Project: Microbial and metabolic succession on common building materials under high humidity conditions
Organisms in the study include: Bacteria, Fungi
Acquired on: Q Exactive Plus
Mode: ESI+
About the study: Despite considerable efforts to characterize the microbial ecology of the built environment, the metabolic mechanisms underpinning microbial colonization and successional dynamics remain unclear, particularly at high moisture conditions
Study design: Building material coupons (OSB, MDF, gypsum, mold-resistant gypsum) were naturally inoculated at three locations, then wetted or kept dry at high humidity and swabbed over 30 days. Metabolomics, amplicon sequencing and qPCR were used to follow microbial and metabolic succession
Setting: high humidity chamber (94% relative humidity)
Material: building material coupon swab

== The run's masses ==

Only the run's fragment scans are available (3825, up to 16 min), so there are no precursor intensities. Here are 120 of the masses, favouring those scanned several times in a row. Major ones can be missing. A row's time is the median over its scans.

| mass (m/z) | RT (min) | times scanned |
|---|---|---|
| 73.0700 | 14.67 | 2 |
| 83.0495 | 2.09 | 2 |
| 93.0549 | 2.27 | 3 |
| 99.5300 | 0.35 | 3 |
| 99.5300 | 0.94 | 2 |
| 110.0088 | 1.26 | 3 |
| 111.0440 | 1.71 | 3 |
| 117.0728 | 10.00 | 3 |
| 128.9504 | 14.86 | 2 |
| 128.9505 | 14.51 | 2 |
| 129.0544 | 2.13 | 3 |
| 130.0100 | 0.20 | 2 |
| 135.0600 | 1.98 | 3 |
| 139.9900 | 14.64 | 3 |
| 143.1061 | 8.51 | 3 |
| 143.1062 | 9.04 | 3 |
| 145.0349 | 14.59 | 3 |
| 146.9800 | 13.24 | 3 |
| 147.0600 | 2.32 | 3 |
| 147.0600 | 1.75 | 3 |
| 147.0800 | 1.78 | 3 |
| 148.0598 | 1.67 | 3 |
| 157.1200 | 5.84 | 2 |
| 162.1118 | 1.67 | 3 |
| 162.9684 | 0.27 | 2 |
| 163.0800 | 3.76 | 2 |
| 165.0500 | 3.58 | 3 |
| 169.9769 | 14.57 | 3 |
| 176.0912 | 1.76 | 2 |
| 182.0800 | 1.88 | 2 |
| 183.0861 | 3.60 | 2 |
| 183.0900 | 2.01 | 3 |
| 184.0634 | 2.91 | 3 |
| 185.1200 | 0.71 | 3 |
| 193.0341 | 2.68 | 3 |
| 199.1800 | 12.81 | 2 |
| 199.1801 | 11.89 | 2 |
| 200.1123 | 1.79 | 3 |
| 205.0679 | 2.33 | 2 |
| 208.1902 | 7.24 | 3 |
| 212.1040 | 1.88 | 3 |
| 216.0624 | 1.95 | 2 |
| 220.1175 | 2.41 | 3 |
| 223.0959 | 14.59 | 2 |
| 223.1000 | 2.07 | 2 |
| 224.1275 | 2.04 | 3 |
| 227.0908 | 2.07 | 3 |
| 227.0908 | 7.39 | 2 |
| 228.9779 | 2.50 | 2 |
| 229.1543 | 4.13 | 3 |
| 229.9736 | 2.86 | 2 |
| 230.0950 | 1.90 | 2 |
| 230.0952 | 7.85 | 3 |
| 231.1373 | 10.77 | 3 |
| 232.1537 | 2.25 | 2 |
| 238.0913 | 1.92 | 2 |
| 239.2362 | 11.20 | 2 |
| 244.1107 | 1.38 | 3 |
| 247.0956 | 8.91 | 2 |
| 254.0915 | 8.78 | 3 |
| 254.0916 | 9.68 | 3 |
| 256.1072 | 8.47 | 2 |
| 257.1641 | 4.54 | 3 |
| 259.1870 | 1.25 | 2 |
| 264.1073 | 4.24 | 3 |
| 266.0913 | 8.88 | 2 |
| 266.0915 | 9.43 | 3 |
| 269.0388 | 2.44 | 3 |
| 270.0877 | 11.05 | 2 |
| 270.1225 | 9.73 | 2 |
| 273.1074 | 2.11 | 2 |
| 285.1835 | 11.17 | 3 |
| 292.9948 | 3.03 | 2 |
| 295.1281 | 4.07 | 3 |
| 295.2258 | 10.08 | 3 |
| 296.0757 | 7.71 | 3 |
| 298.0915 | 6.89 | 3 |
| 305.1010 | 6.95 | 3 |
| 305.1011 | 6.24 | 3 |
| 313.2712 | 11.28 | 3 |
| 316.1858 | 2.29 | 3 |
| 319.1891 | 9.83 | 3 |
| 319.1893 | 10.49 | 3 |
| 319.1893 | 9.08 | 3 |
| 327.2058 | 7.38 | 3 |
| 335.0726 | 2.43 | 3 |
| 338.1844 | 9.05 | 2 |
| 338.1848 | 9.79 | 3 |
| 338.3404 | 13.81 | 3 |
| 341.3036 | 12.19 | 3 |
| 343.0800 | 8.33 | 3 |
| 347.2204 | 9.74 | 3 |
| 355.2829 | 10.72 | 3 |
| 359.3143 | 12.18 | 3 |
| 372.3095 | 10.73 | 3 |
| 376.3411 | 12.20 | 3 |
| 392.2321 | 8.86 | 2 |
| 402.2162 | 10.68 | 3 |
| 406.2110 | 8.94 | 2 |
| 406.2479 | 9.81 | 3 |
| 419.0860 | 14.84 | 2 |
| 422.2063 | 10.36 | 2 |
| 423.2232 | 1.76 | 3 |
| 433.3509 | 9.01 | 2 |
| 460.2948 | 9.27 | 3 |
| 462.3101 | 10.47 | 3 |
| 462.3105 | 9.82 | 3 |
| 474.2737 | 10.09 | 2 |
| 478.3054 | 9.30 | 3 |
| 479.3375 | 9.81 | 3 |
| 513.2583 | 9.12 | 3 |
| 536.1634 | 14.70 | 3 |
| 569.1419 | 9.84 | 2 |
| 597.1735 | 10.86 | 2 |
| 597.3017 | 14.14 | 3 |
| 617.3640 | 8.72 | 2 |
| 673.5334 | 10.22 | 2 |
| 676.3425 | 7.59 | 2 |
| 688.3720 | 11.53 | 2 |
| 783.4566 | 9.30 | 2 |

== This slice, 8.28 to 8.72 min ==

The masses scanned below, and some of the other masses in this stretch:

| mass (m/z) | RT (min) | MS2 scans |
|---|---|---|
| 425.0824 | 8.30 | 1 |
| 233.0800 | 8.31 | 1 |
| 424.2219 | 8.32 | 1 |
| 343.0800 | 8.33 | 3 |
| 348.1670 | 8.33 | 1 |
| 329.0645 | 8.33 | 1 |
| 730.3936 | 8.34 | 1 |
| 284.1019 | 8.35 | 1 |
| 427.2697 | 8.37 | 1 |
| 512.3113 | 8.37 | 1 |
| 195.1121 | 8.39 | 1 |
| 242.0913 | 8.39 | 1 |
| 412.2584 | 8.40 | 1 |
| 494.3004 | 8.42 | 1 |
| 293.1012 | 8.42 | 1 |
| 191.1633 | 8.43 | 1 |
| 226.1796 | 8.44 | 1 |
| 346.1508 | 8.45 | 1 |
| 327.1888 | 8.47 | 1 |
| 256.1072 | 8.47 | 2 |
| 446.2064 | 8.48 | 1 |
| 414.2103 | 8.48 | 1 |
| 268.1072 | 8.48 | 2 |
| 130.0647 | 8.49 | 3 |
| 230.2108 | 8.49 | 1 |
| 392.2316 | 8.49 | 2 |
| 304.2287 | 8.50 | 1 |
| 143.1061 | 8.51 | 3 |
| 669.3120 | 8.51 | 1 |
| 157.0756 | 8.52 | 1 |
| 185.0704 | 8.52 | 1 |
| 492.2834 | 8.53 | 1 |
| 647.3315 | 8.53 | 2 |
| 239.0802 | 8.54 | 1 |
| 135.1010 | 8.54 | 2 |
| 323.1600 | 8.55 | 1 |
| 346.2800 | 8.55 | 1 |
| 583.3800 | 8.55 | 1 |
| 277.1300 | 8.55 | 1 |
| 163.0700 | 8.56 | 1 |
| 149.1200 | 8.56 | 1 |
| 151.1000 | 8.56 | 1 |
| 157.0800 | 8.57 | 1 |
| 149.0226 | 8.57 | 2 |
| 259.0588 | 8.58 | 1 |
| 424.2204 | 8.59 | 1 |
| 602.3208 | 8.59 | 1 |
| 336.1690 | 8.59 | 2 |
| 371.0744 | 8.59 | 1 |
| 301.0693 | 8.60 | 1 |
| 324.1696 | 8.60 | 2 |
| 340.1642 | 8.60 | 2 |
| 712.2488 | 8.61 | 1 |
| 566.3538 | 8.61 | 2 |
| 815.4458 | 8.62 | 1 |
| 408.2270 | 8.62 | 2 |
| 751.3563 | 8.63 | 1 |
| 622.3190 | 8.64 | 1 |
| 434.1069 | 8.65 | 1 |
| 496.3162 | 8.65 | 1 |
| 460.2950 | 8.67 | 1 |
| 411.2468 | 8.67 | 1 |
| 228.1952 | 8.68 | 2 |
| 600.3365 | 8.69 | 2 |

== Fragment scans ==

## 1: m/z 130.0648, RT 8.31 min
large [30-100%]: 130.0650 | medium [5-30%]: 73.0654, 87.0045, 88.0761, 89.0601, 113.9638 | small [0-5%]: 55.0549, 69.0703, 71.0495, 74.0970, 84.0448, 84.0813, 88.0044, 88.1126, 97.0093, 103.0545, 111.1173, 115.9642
Best ion formula, uncertain: C9H8N+. Possibly formed in the source.

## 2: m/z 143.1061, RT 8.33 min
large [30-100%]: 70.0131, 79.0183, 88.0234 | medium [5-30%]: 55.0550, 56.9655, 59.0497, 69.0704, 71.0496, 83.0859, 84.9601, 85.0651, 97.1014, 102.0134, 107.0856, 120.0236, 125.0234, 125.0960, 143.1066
C8H15O2+; most likely C8H14O2 as [M+H]+. No structure assigned. Some main peaks are unassigned, so the spectrum may be mixed.

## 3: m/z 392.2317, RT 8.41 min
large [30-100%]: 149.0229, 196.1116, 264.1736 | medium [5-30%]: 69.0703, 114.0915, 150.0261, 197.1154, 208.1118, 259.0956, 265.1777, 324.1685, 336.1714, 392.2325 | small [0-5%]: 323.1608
C24H30N3O2+; most likely C24H29N3O2 as [M+H]+. No structure assigned. Confidence 0.83.
Assigned peaks: 69.0703 = C5H9+; 114.0915 = C6H12NO+; 196.1116 = C14H14N+; 208.1118 = C15H14N+; 264.1736 = C19H22N+; 336.1714 = C20H22N3O2+; 392.2325 = C24H30N3O2+ precursor

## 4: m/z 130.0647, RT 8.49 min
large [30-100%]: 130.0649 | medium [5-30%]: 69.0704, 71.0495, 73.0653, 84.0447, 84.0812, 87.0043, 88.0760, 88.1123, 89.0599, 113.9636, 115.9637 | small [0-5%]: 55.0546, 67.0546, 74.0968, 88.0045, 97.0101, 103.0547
Best ion formula, uncertain: C9H8N+. Possibly formed in the source.

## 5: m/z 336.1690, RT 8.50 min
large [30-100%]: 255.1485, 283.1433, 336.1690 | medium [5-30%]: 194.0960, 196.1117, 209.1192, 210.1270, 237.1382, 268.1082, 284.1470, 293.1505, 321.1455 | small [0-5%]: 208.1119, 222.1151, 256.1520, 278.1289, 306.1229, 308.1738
Best ion formula, uncertain: C20H22N3O2+. Possibly formed in the source. Confidence 0.87.
Assigned peaks: 194.0960 = C14H12N+; 196.1117 = C14H14N+; 208.1119 = C15H14N+; 209.1192 = C15H15N+•; 210.1270 = C15H16N+; 237.1382 = C16H17N2+; 255.1485 = C16H19N2O+; 268.1082 = C15H14N3O2+; 278.1289 = C17H16N3O+; 283.1433 = C17H19N2O2+; 306.1229 = C18H16N3O2+; 336.1690 = C20H22N3O2+ precursor

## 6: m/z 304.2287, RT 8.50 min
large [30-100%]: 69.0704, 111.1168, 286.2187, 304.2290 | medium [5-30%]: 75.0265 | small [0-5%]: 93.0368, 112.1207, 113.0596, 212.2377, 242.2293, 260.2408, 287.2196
Precursor loses H2O to 286.2187. Low-mass fragments fit 111.1168 C8H15+, 69.0704 C5H9+. Tentative formulas, best first: C16H34NO2S+, score 0.18.

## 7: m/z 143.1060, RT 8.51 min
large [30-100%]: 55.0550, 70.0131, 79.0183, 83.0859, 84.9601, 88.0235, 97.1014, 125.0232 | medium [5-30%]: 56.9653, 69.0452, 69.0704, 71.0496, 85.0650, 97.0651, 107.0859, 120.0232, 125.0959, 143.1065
C8H15O2+; most likely C8H14O2 as [M+H]+. No structure assigned.

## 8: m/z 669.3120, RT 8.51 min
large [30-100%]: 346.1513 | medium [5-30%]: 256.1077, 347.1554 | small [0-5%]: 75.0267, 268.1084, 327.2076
Likely neoechinulin A, C=CC(C)(C)c1[nH]c2ccccc2c1C=C1NC(=O)C(C)NC1=O (C19H21N3O2, [2M+Na]+). Another ion of the same compound would help confirm this. Confidence 0.78.
Assigned peaks: 256.1077 = C14H14N3O2+ (*c1[nH]c2ccccc2c1C=C1NC(=O)C(C)NC1=O)

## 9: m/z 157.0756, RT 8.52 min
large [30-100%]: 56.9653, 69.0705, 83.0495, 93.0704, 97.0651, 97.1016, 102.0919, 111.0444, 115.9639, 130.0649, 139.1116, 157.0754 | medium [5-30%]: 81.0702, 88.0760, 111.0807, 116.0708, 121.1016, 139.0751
Precursor loses HCN to 130.0649. Low-mass fragments fit 130.0649 C9H8N+, 111.0444 C6H7O2+, 97.0651 C6H9O+, 93.0704 C7H9+, 88.0760 C4H10NO+, 83.0495 C5H7O+, 81.0702 C6H9+. Often a marker: 130.0649 (indole methylene); isomers are possible.

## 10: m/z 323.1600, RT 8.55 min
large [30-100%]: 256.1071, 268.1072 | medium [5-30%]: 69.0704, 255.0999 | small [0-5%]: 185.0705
Reads as metal adduct ion. Confidence 0.56.

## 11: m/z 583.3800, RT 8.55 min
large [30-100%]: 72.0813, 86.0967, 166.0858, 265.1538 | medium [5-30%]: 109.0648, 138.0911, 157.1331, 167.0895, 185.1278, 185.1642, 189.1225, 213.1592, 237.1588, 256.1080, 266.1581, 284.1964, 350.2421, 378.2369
Low-mass fragments fit 138.0911 C8H12NO+, 109.0648 C7H9O+, 86.0967 C5H12N+, 72.0813 C4H10N+. Often a marker: 86.0967 (leucine or isoleucine immonium); isomers are possible.

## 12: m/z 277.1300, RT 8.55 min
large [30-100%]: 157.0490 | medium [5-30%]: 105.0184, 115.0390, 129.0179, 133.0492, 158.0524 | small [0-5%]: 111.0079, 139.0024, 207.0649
Low-mass fragments fit 115.0390 C5H7O3+, 105.0184 C3H5O4+.

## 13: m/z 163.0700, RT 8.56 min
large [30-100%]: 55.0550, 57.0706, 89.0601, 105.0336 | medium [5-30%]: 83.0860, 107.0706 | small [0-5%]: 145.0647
Low-mass fragments fit 107.0706 C4H11O3+, 89.0601 C4H9O2+. Often a marker: 89.0601 (polyethylene glycol unit); isomers are possible.

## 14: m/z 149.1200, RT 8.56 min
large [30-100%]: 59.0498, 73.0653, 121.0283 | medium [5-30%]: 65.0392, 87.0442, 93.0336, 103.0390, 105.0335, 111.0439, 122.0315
Unknown.

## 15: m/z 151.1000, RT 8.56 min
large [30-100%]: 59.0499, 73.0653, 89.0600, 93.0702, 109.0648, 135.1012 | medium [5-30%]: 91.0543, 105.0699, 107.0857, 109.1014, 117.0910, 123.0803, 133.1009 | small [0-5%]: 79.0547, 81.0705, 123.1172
Low-mass fragments fit 123.0803 C8H11O+, 109.1014 C8H13+, 109.0648 C7H9O+, 107.0857 C8H11+, 105.0699 C8H9+, 93.0702 C7H9+, 91.0543 C7H7+.

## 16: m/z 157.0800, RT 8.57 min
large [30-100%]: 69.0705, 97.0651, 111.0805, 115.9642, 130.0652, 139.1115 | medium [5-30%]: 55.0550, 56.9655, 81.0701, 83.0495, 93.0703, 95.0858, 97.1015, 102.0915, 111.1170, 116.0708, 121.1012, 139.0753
Low-mass fragments fit 97.1015 C7H13+, 95.0858 C7H11+, 93.0703 C7H9+, 81.0701 C6H9+, 69.0705 C5H9+.

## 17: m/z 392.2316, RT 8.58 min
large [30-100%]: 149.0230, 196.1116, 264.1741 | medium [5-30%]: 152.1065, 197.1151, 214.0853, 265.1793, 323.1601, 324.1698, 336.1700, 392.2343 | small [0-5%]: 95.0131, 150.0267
C24H30N3O2+; most likely C24H29N3O2 as [M+H]+. No structure assigned. Confidence 0.82.
Assigned peaks: 152.1065 = C9H14NO+; 196.1116 = C14H14N+; 214.0853 = C13H12NO2+; 264.1741 = C19H22N+; 324.1698 = C19H22N3O2+; 336.1700 = C20H22N3O2+; 392.2343 = C24H30N3O2+ precursor

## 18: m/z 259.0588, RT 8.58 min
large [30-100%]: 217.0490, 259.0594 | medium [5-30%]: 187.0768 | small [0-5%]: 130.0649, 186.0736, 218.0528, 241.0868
C14H11O5+; most likely C14H10O5 as [M+H]+. No structure assigned. Confidence 0.94.
Chance of each structure for C14H10O5 [M+H]+: Cc1cc2cc(O)cc(O)c2c2oc(O)cc(=O)c12, p=18%; Alternariol, Cc1cc(O)cc2oc(=O)c3c(O)cc(O)cc3c12, p=3%; none of these, p=79%
Assigned peaks: 217.0490 = C12H9O4+; 259.0594 = C14H11O5+ precursor

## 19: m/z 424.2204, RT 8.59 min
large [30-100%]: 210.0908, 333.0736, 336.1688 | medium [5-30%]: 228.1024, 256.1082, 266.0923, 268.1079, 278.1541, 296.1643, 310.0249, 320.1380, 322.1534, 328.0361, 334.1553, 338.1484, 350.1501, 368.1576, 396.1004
C24H30N3O4+; most likely C24H29N3O4 as [M+H]+. No structure assigned. Confidence 0.91.
Assigned peaks: 210.0908 = C14H12NO+; 228.1024 = C14H14NO2+; 256.1082 = C14H14N3O2+; 266.0923 = C15H12N3O2+; 268.1079 = C15H14N3O2+; 278.1541 = C19H20NO+; 296.1643 = C19H22NO2+; 320.1380 = C19H18N3O2+; 322.1534 = C19H20N3O2+; 334.1553 = C20H20N3O2+; 338.1484 = C19H20N3O3+; 350.1501 = C20H20N3O3+

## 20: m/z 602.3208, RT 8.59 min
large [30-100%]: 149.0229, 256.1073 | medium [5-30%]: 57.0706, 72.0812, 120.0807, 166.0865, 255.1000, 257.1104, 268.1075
Low-mass fragments fit 120.0807 C8H10N+, 72.0812 C4H10N+, 57.0706 C4H9+. Tentative formulas, best first: C35H44N3O6+, score 0.10.

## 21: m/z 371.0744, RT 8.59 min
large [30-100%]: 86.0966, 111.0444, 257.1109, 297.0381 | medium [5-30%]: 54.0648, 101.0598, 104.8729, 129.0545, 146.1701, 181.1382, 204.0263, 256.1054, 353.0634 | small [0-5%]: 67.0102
Low-mass fragments fit 129.0545 C6H9O3+, 111.0444 C6H7O2+, 101.0598 C5H9O2+, 86.0966 C5H12N+. Often a marker: 86.0966 (leucine or isoleucine immonium); isomers are possible. Tentative formulas, best first: C11H19N2O10S+, score 0.15.

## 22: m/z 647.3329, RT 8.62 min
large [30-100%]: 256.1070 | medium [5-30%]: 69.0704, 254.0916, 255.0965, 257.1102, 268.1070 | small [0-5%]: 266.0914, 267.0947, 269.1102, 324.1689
Appears at about the same time as scan 8, and together they fit one molecule, C19H21N3O2, as [2M+Na]+ there and [2M+H]+ here. That would make the ion C38H43N6O4+.
Assigned peaks: 69.0704 = C5H9+; 254.0916 = C14H12N3O2+; 255.0965 = C9H13N5O4+•; 266.0914 = C15H12N3O2+

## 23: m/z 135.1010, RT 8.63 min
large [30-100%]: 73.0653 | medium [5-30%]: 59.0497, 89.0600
Ion formula C6H15O3+; adduct and structure open. Confidence 1.00. Likely class: Organooxygen compounds.
Assigned peaks: 59.0497 = C3H7O+; 73.0653 = C4H9O+; 89.0600 = C4H9O2+

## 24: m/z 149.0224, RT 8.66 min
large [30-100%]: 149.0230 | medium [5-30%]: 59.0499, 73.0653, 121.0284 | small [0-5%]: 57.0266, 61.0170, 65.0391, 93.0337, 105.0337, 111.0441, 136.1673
Ion formula C8H5O3+; adduct and structure open. Possibly formed in the source.

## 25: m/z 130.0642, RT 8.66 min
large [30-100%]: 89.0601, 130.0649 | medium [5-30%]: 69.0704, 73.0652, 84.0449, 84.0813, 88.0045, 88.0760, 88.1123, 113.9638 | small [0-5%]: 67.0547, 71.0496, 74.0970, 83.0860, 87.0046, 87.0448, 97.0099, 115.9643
Best ion formula, uncertain: C9H8N+. This spectrum alone may not be enough to confirm it.

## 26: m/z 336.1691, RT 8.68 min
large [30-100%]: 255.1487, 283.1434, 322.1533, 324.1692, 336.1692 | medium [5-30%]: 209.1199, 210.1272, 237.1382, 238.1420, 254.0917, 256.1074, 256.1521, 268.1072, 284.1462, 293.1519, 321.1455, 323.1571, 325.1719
Tentative formulas, best first: C20H22N3O2+, score 0.62. If right, neutral C20H21N3O2, [M+H]+. Under C20H22N3O2+: assigned product ions: 283.1434 C17H19N2O2+, 268.1072 C15H14N3O2+, 256.1074 C14H14N3O2+, 255.1487 C16H19N2O+, 254.0917 C14H12N3O2+, 237.1382 C16H17N2+, 210.1272 C15H16N+.

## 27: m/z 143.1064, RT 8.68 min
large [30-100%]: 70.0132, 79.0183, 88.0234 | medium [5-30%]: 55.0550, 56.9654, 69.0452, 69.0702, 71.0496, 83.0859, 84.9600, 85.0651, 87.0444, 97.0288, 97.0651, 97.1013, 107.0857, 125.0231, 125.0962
C8H15O2+; most likely C8H14O2 as [M+H]+. No structure assigned. Some main peaks are unassigned, so the spectrum may be mixed.

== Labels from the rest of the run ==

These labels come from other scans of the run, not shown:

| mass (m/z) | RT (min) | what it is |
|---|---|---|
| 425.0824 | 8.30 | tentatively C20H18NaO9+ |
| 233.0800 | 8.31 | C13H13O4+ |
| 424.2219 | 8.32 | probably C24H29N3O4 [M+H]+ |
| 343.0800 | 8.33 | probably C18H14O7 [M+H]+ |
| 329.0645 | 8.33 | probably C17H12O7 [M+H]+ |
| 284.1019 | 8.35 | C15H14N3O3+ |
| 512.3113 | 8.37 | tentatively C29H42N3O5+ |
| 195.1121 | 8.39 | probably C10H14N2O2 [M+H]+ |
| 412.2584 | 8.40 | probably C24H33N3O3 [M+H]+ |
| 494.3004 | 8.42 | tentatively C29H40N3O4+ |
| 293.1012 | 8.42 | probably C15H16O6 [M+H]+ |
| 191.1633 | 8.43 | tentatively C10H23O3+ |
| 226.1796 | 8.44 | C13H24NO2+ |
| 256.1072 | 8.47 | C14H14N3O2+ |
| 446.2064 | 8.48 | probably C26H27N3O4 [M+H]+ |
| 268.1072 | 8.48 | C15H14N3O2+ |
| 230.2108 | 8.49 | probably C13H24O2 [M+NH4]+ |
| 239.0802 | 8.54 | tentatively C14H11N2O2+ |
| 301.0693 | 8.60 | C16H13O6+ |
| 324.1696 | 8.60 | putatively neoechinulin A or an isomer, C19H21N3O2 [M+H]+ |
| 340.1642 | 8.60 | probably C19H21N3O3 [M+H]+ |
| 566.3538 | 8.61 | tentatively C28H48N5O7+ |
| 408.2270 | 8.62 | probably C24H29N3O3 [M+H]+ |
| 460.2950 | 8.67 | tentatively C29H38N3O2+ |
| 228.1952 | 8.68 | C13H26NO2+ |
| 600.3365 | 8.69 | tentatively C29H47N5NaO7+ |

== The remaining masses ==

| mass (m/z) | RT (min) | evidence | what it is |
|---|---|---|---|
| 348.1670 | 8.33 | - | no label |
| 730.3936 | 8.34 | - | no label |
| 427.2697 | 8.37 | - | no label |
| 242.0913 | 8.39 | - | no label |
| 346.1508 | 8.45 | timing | probably [M+Na]+ of the molecule that gives 669.3120 (likely neoechinulin A) |
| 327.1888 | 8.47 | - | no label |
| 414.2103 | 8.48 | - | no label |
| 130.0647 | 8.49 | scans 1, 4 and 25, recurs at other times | tentatively C9H8N+ (perhaps background, or a peak's tail) |
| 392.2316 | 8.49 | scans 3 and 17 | probably C24H29N3O2 [M+H]+ |
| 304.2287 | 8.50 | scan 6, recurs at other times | no label (perhaps background, or a peak's tail) |
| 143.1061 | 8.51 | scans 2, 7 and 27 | probably C8H14O2 [M+H]+ (the spectrum may be mixed) |
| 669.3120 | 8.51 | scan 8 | likely neoechinulin A, C19H21N3O2 [2M+Na]+ |
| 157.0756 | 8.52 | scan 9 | no label |
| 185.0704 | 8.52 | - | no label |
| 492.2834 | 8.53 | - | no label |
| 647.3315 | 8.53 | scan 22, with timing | probably [2M+H]+ of the molecule that gives 324.1696 (putatively neoechinulin A or an isomer) |
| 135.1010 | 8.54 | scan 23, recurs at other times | C6H15O3+ (perhaps background, or a peak's tail) |
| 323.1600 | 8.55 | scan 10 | probably a metal adduct ion |
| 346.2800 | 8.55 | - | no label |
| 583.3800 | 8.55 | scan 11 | no label |
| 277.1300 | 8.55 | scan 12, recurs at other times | no label (perhaps background, or a peak's tail) |
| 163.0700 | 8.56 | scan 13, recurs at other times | no label (perhaps background, or a peak's tail) |
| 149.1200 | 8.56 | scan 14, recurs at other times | no label (perhaps background, or a peak's tail) |
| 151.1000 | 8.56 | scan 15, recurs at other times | no label (perhaps background, or a peak's tail) |
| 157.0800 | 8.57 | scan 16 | no label |
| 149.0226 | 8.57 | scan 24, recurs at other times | probably C8H5O3+ (perhaps background, or a peak's tail) |
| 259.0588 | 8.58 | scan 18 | probably C14H10O5 [M+H]+ |
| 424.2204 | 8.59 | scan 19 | probably C24H29N3O4 [M+H]+ |
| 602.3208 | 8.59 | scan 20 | no label |
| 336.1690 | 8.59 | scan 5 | tentatively C20H22N3O2+ |
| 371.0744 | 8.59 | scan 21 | no label |
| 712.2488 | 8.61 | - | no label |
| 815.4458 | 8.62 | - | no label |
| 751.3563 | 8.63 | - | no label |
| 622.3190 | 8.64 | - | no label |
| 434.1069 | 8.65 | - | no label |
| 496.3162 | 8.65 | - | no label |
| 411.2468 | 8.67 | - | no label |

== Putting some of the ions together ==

- At 8.51 min, 2 masses probably come from one molecule, likely neoechinulin A (C19H21N3O2): 669.3120 [2M+Na]+ and 346.1508 [M+Na]+.
- At 8.60 min, 2 masses probably come from one molecule, putatively neoechinulin A or an isomer (C19H21N3O2): 324.1696 [M+H]+ and 647.3315 [2M+H]+.